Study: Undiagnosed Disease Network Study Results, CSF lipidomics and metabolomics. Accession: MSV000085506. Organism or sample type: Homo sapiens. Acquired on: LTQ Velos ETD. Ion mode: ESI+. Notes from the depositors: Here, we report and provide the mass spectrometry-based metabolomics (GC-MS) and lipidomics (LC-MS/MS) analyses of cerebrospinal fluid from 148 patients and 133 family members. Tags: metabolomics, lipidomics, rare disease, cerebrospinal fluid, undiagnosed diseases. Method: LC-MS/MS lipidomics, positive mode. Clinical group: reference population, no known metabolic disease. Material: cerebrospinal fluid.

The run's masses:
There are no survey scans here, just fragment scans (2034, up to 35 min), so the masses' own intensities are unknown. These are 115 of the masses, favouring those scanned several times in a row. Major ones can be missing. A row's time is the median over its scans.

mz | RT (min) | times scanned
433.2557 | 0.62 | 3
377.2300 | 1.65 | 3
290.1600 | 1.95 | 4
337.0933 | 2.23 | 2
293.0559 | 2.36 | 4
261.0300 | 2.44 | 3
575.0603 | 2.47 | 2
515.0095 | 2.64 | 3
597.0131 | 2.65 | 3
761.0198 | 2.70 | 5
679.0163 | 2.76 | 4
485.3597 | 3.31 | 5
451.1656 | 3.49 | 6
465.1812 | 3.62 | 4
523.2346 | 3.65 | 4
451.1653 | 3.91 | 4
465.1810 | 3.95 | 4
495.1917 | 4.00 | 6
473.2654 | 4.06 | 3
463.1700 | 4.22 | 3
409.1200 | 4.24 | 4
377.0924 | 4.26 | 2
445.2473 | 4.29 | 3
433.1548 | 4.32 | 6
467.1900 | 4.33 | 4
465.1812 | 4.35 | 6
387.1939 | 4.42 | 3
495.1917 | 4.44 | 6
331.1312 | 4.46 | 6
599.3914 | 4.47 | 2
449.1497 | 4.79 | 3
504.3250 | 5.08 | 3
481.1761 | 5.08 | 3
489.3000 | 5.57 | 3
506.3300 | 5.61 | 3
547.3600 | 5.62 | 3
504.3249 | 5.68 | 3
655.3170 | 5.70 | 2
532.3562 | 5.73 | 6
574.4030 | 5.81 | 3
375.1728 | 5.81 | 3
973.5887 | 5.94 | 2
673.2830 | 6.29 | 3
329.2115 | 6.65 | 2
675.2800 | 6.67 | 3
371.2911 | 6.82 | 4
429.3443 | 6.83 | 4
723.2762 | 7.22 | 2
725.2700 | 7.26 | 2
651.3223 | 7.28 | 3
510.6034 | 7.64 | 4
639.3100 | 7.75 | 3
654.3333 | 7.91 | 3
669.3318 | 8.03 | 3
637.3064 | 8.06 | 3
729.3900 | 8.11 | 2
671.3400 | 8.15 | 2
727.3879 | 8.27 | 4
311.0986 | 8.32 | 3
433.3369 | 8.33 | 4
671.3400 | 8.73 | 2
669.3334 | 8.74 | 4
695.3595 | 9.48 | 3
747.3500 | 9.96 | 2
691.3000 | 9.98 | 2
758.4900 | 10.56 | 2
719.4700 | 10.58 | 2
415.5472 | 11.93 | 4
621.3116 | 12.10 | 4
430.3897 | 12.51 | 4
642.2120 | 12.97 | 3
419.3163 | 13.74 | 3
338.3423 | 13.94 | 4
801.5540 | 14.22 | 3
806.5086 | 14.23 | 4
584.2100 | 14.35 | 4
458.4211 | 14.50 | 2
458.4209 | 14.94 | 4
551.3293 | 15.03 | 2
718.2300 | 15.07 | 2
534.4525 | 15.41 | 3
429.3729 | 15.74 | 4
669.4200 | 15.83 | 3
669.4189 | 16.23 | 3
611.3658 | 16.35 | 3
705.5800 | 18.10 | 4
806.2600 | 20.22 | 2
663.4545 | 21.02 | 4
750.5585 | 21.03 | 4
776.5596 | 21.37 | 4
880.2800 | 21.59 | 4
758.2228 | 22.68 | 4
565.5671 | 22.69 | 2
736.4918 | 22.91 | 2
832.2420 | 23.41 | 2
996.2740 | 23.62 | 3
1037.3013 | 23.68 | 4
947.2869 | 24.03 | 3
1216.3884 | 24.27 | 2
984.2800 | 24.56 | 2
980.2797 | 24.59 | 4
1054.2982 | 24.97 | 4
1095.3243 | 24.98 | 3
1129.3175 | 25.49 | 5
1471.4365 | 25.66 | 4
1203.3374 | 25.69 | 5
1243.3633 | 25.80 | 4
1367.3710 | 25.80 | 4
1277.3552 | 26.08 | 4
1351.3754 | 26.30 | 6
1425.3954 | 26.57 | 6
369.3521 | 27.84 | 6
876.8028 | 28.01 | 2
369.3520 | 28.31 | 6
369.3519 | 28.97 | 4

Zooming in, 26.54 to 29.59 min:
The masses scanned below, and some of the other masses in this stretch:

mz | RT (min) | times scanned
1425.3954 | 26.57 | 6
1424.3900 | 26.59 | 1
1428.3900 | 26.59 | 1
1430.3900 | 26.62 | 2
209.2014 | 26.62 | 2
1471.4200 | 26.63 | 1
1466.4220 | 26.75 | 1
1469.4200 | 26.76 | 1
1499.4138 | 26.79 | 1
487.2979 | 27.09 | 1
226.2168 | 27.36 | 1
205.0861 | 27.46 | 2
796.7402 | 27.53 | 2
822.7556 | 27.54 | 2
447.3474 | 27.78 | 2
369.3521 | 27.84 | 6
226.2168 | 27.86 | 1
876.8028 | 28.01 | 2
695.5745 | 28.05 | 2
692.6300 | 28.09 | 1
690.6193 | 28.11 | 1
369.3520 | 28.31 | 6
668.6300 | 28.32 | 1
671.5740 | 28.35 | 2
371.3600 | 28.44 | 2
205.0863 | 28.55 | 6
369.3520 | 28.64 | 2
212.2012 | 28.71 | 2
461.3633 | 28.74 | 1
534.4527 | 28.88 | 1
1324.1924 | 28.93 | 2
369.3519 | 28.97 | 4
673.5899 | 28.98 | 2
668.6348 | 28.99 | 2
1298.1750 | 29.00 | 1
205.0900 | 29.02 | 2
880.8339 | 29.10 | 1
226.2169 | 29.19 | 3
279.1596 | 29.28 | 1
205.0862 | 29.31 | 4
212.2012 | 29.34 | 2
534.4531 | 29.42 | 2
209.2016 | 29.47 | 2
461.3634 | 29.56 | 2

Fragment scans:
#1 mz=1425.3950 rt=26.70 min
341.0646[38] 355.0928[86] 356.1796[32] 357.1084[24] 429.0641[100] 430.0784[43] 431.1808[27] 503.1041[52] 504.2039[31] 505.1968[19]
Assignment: Likely siloxane background ion. A better scan would help confirm this. (p = 0.93)

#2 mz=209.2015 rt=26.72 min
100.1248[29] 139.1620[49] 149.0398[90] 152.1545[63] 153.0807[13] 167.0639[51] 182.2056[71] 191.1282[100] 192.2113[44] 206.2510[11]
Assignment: Best ion formula, uncertain: C13H25N2+. A better scan would help confirm this.

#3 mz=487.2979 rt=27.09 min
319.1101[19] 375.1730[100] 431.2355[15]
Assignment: Tentatively CC(C)(C)c1cc2c(c(C(C)(C)C)c1)OP(=O)(O)Oc1c(cc(C(C)(C)C)cc1C(C)(C)C)C2 (C29H43O4P, [M+H]+). (p = 0.54). Class: Organic phosphoric acids and derivatives.
Possible structures for C29H43O4P [M+H]+ (probability): CC(C)(C)c1cc2c(c(C(C)(C)C)c1)OP(=O)(O)Oc1c(cc(C(C)(C)C)cc1C(C)(C)C)C2: 0.54 | CC(C)(C)c1ccc2c(C(C)(C)C)c1Cc1c(C(C)(C)C)ccc(c1C(C)(C)C)OP(=O)(O)O2: 0.04 | COP1(=O)Oc2c(cc(C(C)(C)C)cc2C(C)(C)C)-c2cc(C(C)(C)C)cc(C(C)(C)C)c2O1: 0.04 | CC(C)(C)c1cc2c(c(C(C)(C)C)c1)Cc1c(cc(C(C)(C)C)cc1C(C)(C)C)OP(=O)(O)O2: 0.04 | other: 0.34
Peak assignments: 431.2355 C25H36O4P+ (C4H8 lost) | 375.1730 C21H28O4P+ (C8H16 lost) | 319.1101 C17H20O4P+ (C12H24 lost)

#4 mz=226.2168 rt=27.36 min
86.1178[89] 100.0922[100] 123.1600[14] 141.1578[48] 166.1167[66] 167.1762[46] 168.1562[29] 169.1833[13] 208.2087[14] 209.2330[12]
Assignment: Best ion formula, uncertain: C14H28NO+. A better scan would help confirm this. Much of the strong signal is not assigned to this ion.

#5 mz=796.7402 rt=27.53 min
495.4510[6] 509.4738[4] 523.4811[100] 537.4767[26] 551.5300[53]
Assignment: Ion formula C49H98NO6+; adduct and structure open.

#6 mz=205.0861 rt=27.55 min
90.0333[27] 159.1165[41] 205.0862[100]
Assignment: Best ion formula, uncertain: C12H13O3+. A better scan would help confirm this.

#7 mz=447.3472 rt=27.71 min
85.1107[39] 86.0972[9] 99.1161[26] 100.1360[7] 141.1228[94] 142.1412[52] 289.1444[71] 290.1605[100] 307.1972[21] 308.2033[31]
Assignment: Best ion formula, uncertain: C28H47O4+. A better scan would help confirm this. Much of the strong signal is not assigned to this ion.

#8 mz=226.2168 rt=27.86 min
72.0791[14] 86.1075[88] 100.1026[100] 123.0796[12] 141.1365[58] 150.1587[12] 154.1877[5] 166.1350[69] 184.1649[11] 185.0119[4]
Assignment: Best ion formula, uncertain: C14H28NO+. A better scan would help confirm this.

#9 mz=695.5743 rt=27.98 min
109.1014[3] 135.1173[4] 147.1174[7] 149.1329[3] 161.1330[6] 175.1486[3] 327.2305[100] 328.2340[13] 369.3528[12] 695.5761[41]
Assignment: Probably CE 20:4, C47H76O2, as [M+Na]+. (p = 0.79).
Peak assignments: 695.5761 C47H76NaO2+ precursor | 369.3528 C27H45+ | 327.2305 C20H32NaO2+ | 161.1330 C12H17+ | 147.1174 C11H15+

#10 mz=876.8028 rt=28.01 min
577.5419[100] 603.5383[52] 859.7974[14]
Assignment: Best ion formula, uncertain: C55H106NO6+. (p = 0.83). Class: Glycerolipids.
Peak assignments: 859.7974 C55H105NO5+• | 603.5383 C39H71O4+

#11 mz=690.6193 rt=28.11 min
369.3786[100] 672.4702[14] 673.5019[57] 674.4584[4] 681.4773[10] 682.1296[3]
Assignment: Appears at about the same time as scan 9, and together they fit one molecule, C47H76O2, as [M+Na]+ there and [M+NH4]+ here. That would make the ion C47H80NO2+.

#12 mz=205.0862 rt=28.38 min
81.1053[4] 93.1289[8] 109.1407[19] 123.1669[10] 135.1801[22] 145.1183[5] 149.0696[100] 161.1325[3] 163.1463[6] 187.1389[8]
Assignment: Ion formula C12H13O3+; adduct and structure open. A better scan would help confirm this. Much of the strong signal is not assigned to this ion.

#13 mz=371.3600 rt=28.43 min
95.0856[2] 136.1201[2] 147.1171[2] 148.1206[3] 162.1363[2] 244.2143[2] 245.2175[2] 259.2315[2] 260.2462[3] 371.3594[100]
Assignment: Fragments with one fitting formula: 147.1171 C11H15+, 95.0856 C7H11+.

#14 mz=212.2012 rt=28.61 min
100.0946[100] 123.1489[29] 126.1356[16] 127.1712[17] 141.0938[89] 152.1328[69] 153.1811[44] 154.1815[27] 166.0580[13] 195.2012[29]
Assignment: Best ion formula, uncertain: C13H26NO+. Much of the strong signal is not assigned to this ion.

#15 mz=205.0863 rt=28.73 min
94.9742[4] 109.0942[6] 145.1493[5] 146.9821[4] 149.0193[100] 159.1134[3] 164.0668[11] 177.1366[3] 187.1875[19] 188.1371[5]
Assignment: Ion formula C12H13O3+; adduct and structure open. A better scan would help confirm this. Much of the strong signal is not assigned to this ion.

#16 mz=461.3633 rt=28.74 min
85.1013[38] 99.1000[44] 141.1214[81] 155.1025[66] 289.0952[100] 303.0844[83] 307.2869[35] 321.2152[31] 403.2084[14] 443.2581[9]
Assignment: Best ion formula, uncertain: C29H49O4+. Another ion of the same compound would help confirm this. Much of the strong signal is not assigned to this ion.

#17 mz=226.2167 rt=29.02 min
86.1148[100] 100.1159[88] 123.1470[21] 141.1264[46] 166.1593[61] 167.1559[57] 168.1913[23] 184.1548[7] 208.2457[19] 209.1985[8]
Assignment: Best ion formula, uncertain: C14H28NO+. A better scan would help confirm this.

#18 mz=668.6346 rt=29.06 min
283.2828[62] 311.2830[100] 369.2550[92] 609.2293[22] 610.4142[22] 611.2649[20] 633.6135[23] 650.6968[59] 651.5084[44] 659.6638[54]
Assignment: Best ion formula, uncertain: C45H82NO2+.

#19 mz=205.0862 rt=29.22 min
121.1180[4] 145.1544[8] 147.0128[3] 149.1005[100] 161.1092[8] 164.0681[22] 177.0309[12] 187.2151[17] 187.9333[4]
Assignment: Best ion formula, uncertain: C12H13O3+. A better scan would help confirm this. Much of the strong signal is not assigned to this ion.

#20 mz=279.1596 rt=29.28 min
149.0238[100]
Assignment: Ion C16H23O4+, likely [M+H]+ of C16H22O4; structure open. (p = 0.78).
Possible structures for C16H22O4 [M+H]+ (probability): Dibutyl phthalate, CCCCOC(=O)c1ccccc1C(=O)OCCCC: 0.30 | Diisobutyl phthalate, CC(C)COC(=O)c1ccccc1C(=O)OCC(C)C: 0.07 | Octyl hydrogen phthalate, CCCCCCCCOC(=O)c1ccccc1C(=O)O: 0.06 | other: 0.57
Peak assignments: 149.0238 C8H5O3+ (C8H18O lost)

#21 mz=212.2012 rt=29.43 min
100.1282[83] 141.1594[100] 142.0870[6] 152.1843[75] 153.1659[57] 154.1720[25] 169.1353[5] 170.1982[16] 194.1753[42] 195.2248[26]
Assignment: Best ion formula, uncertain: C13H26NO+. Much of the strong signal is not assigned to this ion.

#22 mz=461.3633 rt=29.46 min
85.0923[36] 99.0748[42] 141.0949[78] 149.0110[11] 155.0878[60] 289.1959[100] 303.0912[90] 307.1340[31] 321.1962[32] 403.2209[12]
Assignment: Best ion formula, uncertain: C29H49O4+. Another ion of the same compound would help confirm this. Much of the strong signal is not assigned to this ion.

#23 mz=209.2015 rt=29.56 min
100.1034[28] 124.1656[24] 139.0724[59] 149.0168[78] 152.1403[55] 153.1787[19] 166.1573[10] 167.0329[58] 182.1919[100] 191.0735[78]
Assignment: Ion formula C13H25N2+; adduct and structure open. A better scan would help confirm this.

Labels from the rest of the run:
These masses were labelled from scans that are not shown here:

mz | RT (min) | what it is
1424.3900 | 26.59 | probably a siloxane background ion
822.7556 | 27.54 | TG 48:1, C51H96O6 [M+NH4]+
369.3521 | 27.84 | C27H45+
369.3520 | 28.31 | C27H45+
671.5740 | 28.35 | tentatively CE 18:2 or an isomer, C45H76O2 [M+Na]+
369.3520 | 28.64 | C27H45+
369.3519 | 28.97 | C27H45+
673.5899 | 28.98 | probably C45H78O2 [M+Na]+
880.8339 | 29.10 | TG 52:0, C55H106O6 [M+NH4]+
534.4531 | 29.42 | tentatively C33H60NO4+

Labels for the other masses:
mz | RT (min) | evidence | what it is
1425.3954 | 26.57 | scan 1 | probably a siloxane background ion
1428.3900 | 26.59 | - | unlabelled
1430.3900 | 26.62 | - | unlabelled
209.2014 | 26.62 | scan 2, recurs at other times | tentatively C13H25N2+ (perhaps background, or a peak's tail)
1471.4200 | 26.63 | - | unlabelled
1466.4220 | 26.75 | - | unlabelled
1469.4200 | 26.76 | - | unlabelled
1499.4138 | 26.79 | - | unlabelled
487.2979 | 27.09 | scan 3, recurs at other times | tentatively CC(C)(C)c1cc2c(c(C(C)(C)C)c1)OP(=O)(O)Oc1c(cc(C(C)(C)C)cc1C(C)(C)C)C2, C29H43O4P [M+H]+, usually a lab contaminant (perhaps background, or a peak's tail)
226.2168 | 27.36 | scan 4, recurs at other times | tentatively C14H28NO+ (the spectrum may be mixed) (perhaps background, or a peak's tail)
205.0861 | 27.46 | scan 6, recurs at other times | tentatively C12H13O3+ (perhaps background, or a peak's tail)
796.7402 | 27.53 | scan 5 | probably C49H98NO6+
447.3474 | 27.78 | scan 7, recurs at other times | tentatively C28H47O4+ (the spectrum may be mixed) (perhaps background, or a peak's tail)
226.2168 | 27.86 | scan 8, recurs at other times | tentatively C14H28NO+ (perhaps background, or a peak's tail)
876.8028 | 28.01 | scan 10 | tentatively C55H106NO6+
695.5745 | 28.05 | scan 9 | likely CE 20:4, C47H76O2 [M+Na]+
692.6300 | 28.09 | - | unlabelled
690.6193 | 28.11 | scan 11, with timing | probably [M+NH4]+ of the molecule that gives 695.5745 (likely CE 20:4)
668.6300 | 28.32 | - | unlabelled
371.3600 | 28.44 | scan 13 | unlabelled
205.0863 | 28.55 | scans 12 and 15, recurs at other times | probably C12H13O3+ (the spectrum may be mixed) (perhaps background, or a peak's tail)
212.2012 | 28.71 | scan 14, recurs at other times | tentatively C13H26NO+ (the spectrum may be mixed) (perhaps background, or a peak's tail)
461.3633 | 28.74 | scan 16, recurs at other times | tentatively C29H49O4+ (the spectrum may be mixed) (perhaps background, or a peak's tail)
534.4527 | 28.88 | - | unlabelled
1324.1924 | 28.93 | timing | probably [2M+Na]+ of the molecule that gives 673.5899 (C45H78O2)
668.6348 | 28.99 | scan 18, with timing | probably [M+NH4]+ of the molecule that gives 673.5899 (C45H78O2)
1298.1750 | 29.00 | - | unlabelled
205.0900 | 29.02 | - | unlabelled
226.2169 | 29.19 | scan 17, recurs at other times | tentatively C14H28NO+ (perhaps background, or a peak's tail)
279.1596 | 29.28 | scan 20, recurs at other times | probably C16H22O4 [M+H]+ (perhaps background, or a peak's tail)
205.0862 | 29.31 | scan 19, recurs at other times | tentatively C12H13O3+ (the spectrum may be mixed) (perhaps background, or a peak's tail)
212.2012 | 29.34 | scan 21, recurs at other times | tentatively C13H26NO+ (the spectrum may be mixed) (perhaps background, or a peak's tail)
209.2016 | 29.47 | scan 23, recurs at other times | probably C13H25N2+ (perhaps background, or a peak's tail)
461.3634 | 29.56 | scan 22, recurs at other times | tentatively C29H49O4+ (the spectrum may be mixed) (perhaps background, or a peak's tail)

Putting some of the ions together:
- At 28.05 min, 2 masses probably come from one molecule, likely CE 20:4 (C47H76O2): 695.5745 [M+Na]+ and 690.6193 [M+NH4]+.
- At 28.98 min, 3 masses probably come from one molecule, C45H78O2: 673.5899 [M+Na]+, 668.6348 [M+NH4]+ and 1324.1924 [2M+Na]+.